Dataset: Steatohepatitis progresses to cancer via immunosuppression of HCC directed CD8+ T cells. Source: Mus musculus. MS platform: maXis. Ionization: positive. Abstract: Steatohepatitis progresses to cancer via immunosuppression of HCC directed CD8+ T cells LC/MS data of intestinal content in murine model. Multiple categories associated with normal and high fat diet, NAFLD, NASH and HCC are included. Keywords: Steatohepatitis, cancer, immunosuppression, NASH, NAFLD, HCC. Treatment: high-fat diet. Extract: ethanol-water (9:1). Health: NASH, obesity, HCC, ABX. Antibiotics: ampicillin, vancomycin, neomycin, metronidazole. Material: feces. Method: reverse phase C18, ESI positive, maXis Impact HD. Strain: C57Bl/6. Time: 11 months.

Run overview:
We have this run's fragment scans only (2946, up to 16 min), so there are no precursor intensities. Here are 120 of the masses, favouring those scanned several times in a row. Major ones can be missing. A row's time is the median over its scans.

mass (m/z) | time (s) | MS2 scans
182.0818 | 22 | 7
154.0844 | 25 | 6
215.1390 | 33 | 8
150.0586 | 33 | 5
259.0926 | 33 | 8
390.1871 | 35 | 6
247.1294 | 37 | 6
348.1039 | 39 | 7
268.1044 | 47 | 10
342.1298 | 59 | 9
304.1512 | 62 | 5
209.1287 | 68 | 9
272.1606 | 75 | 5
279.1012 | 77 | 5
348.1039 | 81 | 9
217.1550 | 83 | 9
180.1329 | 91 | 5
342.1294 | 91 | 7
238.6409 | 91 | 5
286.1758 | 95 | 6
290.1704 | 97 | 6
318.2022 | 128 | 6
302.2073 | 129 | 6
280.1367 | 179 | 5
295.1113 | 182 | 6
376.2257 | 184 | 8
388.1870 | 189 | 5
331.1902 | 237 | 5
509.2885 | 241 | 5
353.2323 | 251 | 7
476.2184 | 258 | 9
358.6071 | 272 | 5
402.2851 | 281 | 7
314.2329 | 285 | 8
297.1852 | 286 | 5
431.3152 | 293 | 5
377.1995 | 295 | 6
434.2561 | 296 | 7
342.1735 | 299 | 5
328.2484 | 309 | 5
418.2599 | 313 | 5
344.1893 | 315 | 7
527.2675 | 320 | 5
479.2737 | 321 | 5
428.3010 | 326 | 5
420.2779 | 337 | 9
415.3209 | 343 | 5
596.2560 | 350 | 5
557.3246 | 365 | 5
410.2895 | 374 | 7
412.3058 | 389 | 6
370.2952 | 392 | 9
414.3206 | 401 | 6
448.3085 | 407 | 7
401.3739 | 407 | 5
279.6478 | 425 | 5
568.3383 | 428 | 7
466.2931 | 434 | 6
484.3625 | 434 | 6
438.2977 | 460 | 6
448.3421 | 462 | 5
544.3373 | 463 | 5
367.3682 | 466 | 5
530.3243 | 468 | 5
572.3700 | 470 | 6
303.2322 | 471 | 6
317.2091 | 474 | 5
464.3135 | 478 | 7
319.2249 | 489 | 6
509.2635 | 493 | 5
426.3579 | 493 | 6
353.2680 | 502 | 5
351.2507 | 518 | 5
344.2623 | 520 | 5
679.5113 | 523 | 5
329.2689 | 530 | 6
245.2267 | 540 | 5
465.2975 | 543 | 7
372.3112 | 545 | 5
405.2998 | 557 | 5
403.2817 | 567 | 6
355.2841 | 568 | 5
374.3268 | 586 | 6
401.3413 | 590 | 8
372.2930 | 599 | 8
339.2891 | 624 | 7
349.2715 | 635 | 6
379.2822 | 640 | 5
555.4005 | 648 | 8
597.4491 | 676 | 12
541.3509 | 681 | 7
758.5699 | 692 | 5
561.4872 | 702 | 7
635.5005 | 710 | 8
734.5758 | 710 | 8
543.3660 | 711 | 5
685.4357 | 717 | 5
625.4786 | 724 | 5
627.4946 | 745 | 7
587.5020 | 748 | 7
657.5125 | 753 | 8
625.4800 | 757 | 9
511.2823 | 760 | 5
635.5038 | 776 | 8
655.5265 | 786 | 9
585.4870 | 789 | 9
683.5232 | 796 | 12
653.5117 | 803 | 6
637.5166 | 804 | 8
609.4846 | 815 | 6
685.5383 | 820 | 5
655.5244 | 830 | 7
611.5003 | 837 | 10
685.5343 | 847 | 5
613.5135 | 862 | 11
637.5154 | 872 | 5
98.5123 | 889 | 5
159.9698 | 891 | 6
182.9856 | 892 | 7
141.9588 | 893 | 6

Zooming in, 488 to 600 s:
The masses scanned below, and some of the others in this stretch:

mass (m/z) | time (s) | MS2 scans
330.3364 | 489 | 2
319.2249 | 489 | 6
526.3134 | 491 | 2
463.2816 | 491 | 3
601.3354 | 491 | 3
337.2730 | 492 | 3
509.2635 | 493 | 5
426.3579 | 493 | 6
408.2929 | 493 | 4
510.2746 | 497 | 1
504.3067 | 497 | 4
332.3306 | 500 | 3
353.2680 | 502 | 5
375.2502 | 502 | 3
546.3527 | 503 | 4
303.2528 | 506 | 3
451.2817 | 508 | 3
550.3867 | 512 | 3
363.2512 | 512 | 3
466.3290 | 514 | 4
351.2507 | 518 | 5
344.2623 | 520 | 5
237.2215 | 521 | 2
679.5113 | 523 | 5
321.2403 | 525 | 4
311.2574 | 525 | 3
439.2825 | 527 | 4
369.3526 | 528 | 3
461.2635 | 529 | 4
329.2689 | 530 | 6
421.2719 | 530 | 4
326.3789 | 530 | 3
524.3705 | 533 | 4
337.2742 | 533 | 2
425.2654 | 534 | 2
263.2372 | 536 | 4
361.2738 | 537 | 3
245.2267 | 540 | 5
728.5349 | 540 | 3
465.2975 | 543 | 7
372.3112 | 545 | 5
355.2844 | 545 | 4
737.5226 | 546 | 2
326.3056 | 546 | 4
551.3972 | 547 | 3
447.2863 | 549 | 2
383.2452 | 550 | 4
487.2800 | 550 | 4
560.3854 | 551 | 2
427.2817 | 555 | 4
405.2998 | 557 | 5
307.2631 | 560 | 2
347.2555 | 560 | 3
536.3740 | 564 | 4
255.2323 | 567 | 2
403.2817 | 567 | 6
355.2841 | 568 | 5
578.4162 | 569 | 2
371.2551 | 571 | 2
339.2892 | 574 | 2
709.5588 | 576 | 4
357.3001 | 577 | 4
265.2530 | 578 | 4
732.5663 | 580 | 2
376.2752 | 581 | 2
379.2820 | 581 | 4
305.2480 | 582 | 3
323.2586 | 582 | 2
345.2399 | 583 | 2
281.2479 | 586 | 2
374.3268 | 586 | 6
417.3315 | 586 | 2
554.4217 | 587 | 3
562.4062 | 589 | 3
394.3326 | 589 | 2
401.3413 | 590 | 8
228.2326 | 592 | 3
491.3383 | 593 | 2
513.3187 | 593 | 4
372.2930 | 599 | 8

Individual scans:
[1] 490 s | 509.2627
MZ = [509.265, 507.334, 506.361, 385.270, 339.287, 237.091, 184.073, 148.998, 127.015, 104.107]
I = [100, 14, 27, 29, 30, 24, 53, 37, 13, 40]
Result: Low-mass fragments fit 104.107 C5H14NO+. Often a marker: 104.107 (choline); isomers are possible.

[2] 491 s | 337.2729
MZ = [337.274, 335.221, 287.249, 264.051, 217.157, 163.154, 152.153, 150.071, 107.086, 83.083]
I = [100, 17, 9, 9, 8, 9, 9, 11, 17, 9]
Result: Best ion formula, uncertain: C21H37O3+. A better scan would help confirm this.

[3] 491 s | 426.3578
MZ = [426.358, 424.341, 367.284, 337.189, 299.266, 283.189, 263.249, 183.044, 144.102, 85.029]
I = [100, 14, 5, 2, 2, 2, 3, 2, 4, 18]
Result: [M+H]+ of CAR 18:1, C25H47NO4 (rule-based lipid annotation).
Fragment ions: 426.358 = C25H48NO4+ precursor | 367.284 = C22H39O4+ (C3H9N lost) | 144.102 = C7H14NO2+ | 85.029 = C4H5O2+

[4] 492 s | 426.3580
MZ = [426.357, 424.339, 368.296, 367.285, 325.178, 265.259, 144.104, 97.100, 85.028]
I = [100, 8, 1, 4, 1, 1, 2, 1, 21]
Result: The ion is C25H48NO4+. Estimated probability 0.99. Class: Fatty Acyls.
Fragment ions: 426.357 = C25H48NO4+ precursor | 367.285 = C22H39O4+ (C3H9N lost) | 85.028 = C4H5O2+

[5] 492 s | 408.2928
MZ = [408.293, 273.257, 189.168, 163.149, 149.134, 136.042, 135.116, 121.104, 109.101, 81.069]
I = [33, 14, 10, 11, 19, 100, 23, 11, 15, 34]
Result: Ion C24H42NO2S+, likely [M+H]+ of C24H41NO2S; structure open. Estimated probability 0.92.
Fragment ions: 408.293 = C24H42NO2S+ precursor | 273.257 = C20H33+ (C4H9NO2S lost) | 136.042 = C4H10NO2S+ | 135.116 = C10H15+ | 109.101 = C8H13+ | 81.069 = C6H9+
Candidates for C24H41NO2S [M+H]+, with the chance of each: COC(=O)C(N)CSCC=C(C)CCC=C(C)CCC=C(C)CCC=C(C)C 0.33 | COC(=O)C(CS)NCC=C(C)CCC=C(C)CCC=C(C)CCC=C(C)C 0.05 | COC(=O)C(N)CSC(C=C(C)CCC=C(C)C)CC=C(C)CCC=C(C)C 0.03 | not listed 0.59

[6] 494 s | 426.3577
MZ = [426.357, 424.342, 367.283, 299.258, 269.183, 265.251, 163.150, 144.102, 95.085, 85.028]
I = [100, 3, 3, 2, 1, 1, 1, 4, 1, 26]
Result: acylcarnitine; CAR 18:1; C25H47NO4; [M+H]+. The chain is known only by its carbons and double bonds.
Fragment ions: 426.357 = C25H48NO4+ precursor | 367.283 = C22H39O4+ (C3H9N lost) | 299.258 = C18H35O3+ (C7H13NO lost) | 144.102 = C7H14NO2+ | 95.085 = C7H11+ | 85.028 = C4H5O2+

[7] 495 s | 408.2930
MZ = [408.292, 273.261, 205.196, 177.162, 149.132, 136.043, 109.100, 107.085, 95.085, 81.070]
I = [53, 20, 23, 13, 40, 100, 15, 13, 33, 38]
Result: Ion C24H42NO2S+, likely [M+H]+ of C24H41NO2S; structure open. Estimated probability 0.92. Class: Prenol lipids.
Fragment ions: 408.292 = C24H42NO2S+ precursor | 273.261 = C17H37S+ (C7H5NO2 lost) | 205.196 = C15H25+ | 149.132 = C11H17+ | 136.043 = C4H10NO2S+ | 107.085 = C8H11+ | 95.085 = C7H11+ | 81.070 = C6H9+
Candidates for C24H41NO2S [M+H]+, with the chance of each: COC(=O)C(N)CSCC=C(C)CCC=C(C)CCC=C(C)CCC=C(C)C 0.33 | COC(=O)C(CS)NCC=C(C)CCC=C(C)CCC=C(C)CCC=C(C)C 0.05 | COC(=O)C(N)CSC(C=C(C)CCC=C(C)C)CC=C(C)CCC=C(C)C 0.03 | not listed 0.59

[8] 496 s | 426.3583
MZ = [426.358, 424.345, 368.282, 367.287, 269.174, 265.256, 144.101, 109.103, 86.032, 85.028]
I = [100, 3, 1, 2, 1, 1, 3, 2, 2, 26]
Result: Fragments are those of a acylcarnitine. Mass fits CAR 18:1, C25H47NO4, as [M+H]+.
Fragment ions: 426.358 = C25H48NO4+ precursor | 269.174 = C15H25O4+ (C10H23N lost) | 85.028 = C4H5O2+

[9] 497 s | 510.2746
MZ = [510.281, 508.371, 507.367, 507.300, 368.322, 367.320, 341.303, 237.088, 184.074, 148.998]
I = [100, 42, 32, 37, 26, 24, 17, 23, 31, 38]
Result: No confident match or formula.

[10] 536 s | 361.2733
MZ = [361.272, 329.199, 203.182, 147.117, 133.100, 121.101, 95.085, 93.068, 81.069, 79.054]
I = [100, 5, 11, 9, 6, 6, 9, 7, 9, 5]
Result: The ion is C23H37O3+.

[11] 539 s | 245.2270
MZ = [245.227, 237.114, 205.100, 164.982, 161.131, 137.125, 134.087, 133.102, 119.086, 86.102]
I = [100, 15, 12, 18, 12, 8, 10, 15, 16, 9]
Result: Best ion formula, uncertain: C18H29+. A better scan would help confirm this.

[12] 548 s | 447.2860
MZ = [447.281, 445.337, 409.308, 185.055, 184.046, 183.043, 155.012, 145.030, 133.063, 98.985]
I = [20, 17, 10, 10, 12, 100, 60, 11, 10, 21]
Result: Best ion formula, uncertain: C23H44O6P+. This ion alone may not settle the call.

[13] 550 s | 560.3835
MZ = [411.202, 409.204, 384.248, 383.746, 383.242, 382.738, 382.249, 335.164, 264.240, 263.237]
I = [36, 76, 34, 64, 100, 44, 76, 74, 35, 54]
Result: No confident match or formula.

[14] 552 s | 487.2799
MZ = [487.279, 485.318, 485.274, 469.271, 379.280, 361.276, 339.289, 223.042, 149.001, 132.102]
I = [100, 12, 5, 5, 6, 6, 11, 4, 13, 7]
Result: Losses from the precursor: H2O to 469.271.

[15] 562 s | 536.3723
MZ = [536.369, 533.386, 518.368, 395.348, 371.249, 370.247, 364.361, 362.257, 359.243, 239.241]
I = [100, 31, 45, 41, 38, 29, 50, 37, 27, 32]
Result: The ion is C27H55NO7P+. A better scan would help confirm this.

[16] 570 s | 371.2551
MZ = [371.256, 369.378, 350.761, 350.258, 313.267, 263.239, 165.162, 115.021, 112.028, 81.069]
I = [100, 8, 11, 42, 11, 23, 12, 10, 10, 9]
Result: Low-mass fragments fit 81.069 C6H9+.

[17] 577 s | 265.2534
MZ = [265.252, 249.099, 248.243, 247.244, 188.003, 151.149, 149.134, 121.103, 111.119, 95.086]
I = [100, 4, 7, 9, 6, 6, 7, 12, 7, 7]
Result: Best ion formula, uncertain: C18H33O+.

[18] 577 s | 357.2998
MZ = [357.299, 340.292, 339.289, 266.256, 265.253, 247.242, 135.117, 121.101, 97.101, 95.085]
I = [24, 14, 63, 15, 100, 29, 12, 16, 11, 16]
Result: C21H40O4, seen as [M+H]+: MG 18:1.
Fragment ions: 357.299 = C21H41O4+ precursor | 339.289 = C21H39O3+ (H2O lost) | 265.253 = C18H33O+ (C3H8O3 lost) | 247.242 = C18H31+ | 135.117 = C10H15+ | 121.101 = C9H13+ | 97.101 = C7H13+ | 95.085 = C7H11+

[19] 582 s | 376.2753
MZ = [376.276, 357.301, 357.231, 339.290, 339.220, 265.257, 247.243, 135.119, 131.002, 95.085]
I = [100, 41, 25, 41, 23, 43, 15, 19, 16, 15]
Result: Low-mass fragments fit 95.085 C7H11+.

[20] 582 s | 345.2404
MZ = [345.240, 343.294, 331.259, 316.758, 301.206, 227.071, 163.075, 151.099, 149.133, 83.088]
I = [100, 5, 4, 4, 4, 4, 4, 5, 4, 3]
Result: Best ion formula, uncertain: C22H33O3+. A better scan would help confirm this.

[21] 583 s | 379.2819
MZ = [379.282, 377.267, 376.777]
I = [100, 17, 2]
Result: Comes out with scan 18, and the two masses fit one molecule, C21H40O4, as [M+H]+ there and [M+Na]+ here. So this ion is probably C21H40NaO4+.

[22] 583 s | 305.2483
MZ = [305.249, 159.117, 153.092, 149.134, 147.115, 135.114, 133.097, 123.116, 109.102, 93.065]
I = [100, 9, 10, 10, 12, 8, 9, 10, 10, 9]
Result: The ion is C20H33O2+.

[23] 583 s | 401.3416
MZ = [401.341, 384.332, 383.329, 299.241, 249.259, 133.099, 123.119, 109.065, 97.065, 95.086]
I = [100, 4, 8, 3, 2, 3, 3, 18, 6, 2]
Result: Ion C27H45O2+, likely [M+H]+ of C27H44O2; structure open. Estimated probability 0.79.
Fragment ions: 401.341 = C27H45O2+ precursor | 383.329 = C27H43O+ (H2O lost) | 249.259 = C18H33+ (C9H12O2 lost) | 109.065 = C7H9O+ | 97.065 = C6H9O+ | 95.086 = C7H11+
Candidates for C27H44O2 [M+H]+, with the chance of each: alfacalcidol, C=C1C(=CC=C2CCCC3(C)C2CCC3C(C)CCCC(C)C)CC(O)CC1O 0.24 | 7-alpha-hydroxy-4-cholesten-3-one, CC(C)CCCC(C)C1CCC2C3C(O)CC4=CC(=O)CCC4(C)C3CCC12C 0.07 | CC(C)CC(O)CC(C)C1CCC2C3CCC4=CC(=O)CCC4(C)C3CCC12C 0.06 | CC(C)CCCC(C)C1CCC2C3CCC4=CC(=O)CCC4(C)C3C(O)CC12C 0.06 | not listed 0.57

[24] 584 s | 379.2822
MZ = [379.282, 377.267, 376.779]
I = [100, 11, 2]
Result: Comes out with scan 18, and the two masses fit one molecule, C21H40O4, as [M+H]+ there and [M+Na]+ here. The ion is then C21H40NaO4+.

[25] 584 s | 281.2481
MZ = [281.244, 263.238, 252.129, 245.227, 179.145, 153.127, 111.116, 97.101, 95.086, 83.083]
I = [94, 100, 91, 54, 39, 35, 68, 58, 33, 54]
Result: Losses from the precursor: H2O to 263.238, 2 H2O to 245.227. Low-mass fragments fit 153.127 C10H17O+, 111.116 C8H15+, 97.101 C7H13+, 95.086 C7H11+.

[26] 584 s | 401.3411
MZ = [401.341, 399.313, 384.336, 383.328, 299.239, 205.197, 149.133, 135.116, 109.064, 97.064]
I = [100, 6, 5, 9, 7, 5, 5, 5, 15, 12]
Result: The ion is C27H45O2+.

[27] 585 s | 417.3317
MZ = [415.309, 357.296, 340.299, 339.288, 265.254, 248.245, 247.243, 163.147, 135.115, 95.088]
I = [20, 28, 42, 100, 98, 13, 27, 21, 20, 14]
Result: Unassigned.

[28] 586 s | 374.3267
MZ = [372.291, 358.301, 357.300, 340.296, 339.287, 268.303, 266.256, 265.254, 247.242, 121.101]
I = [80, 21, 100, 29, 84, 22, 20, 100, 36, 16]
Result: Ion C21H44NO4+, likely [M+NH4]+ of C21H40O4; structure open. Estimated probability 0.95.
Fragment ions: 357.300 = C21H41O4+ (NH3 lost) | 265.254 = C18H33O+ | 247.242 = C18H31+ | 121.101 = C9H13+

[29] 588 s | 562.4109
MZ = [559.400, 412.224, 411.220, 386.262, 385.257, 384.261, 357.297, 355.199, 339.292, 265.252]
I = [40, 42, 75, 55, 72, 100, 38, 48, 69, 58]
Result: Unknown.

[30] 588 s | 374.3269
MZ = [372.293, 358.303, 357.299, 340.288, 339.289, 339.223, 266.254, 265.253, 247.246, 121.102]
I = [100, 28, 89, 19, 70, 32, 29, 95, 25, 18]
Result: The ion is C21H44NO4+. A better scan would help confirm this. Estimated probability 0.98.
Fragment ions: 357.299 = C21H41O4+ (NH3 lost) | 339.289 = C21H39O3+ (H2O + NH3 lost) | 265.253 = C18H33O+ | 121.102 = C9H13+

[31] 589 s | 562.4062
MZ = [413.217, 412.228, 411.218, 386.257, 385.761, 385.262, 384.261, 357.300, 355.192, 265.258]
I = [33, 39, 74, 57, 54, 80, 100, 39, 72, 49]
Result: Unassigned.

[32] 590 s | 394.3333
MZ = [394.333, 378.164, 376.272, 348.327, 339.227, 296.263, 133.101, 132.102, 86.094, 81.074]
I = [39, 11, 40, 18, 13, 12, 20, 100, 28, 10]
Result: Best ion formula, uncertain: C24H44NO3+. Estimated probability 0.58.
Fragment ions: 394.333 = C24H44NO3+ precursor | 348.327 = C23H42NO+ (CH2O2 lost) | 133.101 = C10H13+ | 132.102 = C6H14NO2+

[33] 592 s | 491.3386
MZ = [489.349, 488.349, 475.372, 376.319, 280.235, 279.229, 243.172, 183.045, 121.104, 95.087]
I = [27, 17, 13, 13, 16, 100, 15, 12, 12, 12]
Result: Unassigned.

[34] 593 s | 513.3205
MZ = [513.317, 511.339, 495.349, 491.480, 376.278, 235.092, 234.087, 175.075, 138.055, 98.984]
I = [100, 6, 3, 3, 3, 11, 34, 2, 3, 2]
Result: Best ion formula, uncertain: C29H46NaO6+. A better scan would help confirm this. Estimated probability 0.72.
Fragment ions: 513.317 = C29H46NaO6+ precursor | 234.087 = C11H15NaO4+• | 175.075 = C11H11O2+

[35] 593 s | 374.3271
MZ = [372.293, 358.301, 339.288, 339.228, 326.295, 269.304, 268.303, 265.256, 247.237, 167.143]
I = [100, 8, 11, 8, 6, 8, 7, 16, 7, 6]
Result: The ion is C21H44NO4+. A better scan would help confirm this. Some main peaks are unassigned, so the spectrum may be mixed.

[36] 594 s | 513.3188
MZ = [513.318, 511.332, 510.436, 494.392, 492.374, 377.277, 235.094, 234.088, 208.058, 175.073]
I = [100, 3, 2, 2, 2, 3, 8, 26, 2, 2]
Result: Ion C29H46NaO6+, likely [M+Na]+ of C29H46O6; structure open. A better scan would help confirm this. Estimated probability 0.71.
Fragment ions: 513.318 = C29H46NaO6+ precursor | 235.094 = C11H16NaO4+ | 234.088 = C13H14O4+• | 175.073 = C9H12NaO2+

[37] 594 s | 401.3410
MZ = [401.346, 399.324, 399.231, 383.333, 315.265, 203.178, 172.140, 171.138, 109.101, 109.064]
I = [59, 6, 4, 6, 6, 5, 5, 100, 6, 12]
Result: Candidate ion formulas, none certain: C27H45O2+, score 0.88. Under C27H45O2+: peaks explained: 171.138 C10H19O2+, 109.101 C8H13+.

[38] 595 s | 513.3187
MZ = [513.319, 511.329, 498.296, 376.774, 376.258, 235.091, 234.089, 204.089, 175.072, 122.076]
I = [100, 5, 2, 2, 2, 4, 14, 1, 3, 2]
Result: Ion C29H46NaO6+, likely [M+Na]+ of C29H46O6; structure open. A better scan would help confirm this. Estimated probability 0.71.
Fragment ions: 513.319 = C29H46NaO6+ precursor | 498.296 = C28H43NaO6+• | 234.089 = C13H14O4+• | 175.072 = C9H12NaO2+

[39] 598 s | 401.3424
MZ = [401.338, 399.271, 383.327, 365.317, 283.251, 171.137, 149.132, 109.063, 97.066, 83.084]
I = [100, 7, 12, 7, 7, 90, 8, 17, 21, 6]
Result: Low-mass fragments fit 149.132 C11H17+, 97.066 C6H9O+. Candidate ion formulas, none certain: C27H45O2+, score 0.49.

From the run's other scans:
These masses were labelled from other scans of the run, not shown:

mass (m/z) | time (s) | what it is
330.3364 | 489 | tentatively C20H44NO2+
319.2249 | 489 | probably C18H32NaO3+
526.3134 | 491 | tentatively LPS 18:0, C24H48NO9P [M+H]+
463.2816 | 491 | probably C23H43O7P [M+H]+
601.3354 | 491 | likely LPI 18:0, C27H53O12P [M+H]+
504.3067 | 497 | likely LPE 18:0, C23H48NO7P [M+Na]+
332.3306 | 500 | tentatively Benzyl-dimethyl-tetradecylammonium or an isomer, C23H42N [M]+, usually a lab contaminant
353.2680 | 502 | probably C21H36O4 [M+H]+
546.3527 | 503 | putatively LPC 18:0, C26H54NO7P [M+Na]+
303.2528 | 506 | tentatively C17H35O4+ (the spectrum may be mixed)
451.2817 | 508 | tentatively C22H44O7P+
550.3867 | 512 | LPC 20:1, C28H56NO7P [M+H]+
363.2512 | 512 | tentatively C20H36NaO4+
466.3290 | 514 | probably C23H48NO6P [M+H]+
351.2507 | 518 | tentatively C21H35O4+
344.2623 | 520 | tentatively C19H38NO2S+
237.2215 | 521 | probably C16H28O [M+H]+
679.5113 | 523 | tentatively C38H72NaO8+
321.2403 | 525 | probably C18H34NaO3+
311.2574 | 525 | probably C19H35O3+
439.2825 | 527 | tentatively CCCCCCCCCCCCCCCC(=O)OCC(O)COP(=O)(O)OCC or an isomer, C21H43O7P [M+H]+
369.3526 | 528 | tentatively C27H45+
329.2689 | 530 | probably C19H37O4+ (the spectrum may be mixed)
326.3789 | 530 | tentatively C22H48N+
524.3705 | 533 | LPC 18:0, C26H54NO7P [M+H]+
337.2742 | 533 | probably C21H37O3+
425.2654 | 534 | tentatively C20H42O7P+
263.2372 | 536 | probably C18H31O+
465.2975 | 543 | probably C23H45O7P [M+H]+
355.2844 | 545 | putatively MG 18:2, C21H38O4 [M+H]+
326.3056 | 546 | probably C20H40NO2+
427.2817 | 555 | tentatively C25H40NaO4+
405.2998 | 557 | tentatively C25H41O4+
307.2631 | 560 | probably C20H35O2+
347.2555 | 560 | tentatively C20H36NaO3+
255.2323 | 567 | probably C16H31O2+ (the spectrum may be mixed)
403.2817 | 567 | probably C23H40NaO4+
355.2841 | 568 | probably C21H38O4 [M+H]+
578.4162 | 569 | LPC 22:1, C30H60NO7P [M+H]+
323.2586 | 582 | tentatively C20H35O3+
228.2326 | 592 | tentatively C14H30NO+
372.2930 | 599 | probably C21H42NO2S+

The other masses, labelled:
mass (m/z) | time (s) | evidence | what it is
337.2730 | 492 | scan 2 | tentatively C21H37O3+
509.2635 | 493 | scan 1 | unknown
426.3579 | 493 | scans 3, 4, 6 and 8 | CAR 18:1, C25H47NO4 [M+H]+
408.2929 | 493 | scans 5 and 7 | probably C24H41NO2S [M+H]+
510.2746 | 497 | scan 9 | unknown
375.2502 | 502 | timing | probably [M+Na]+ of the molecule that gives 353.2680 (C21H36O4)
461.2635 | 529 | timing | probably [M+Na]+ of the molecule that gives 439.2825 (tentatively CCCCCCCCCCCCCCCC(=O)OCC(O)COP(=O)(O)OCC or an isomer)
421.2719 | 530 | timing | probably [M+H-H2O]+ of the molecule that gives 439.2825 (tentatively CCCCCCCCCCCCCCCC(=O)OCC(O)COP(=O)(O)OCC or an isomer)
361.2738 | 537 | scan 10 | probably C23H37O3+
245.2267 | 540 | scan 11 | tentatively C18H29+
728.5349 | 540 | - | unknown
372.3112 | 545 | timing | probably [M+NH4]+ of the molecule that gives 355.2844 (putatively MG 18:2)
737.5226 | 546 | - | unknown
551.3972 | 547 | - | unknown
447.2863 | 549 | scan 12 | tentatively C23H44O6P+
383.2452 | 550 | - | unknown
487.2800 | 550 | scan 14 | unknown
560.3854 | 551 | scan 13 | unknown
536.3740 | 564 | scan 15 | probably C27H55NO7P+
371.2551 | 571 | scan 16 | unknown
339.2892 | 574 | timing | probably [M+H-H2O]+ of the molecule that gives 357.3001 (putatively MG 18:1)
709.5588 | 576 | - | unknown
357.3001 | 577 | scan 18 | putatively MG 18:1, C21H40O4 [M+H]+
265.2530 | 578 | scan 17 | tentatively C18H33O+
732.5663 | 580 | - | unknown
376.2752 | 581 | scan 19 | unknown
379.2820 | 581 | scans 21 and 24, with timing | probably [M+Na]+ of the molecule that gives 357.3001 (putatively MG 18:1)
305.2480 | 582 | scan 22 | probably C20H33O2+
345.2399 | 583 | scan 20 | tentatively C22H33O3+
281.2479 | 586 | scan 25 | unknown
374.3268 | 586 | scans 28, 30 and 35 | probably C21H40O4 [M+NH4]+
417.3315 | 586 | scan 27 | unknown
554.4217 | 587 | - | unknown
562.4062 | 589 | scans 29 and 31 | unknown
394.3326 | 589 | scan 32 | tentatively C24H44NO3+
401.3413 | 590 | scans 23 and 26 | probably C27H44O2 [M+H]+
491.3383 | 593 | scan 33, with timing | probably [M+H]+ of the molecule that gives 513.3187 (C29H46O6)
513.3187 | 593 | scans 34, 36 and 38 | probably C29H46O6 [M+Na]+

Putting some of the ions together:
- At 502 s, 2 masses probably come from one molecule, C21H36O4: 353.2680 [M+H]+ and 375.2502 [M+Na]+.
- At 527 s, 3 masses probably come from one molecule, tentatively CCCCCCCCCCCCCCCC(=O)OCC(O)COP(=O)(O)OCC or an isomer (C21H43O7P): 439.2825 [M+H]+, 461.2635 [M+Na]+ and 421.2719 [M+H-H2O]+.
- At 545 s, 2 masses probably come from one molecule, putatively MG 18:2 (C21H38O4): 355.2844 [M+H]+ and 372.3112 [M+NH4]+.
- At 577 s, 3 masses probably come from one molecule, putatively MG 18:1 (C21H40O4): 357.3001 [M+H]+, 379.2820 [M+Na]+ and 339.2892 [M+H-H2O]+.
- At 593 s, 2 masses probably come from one molecule, C29H46O6: 513.3187 [M+Na]+ and 491.3383 [M+H]+.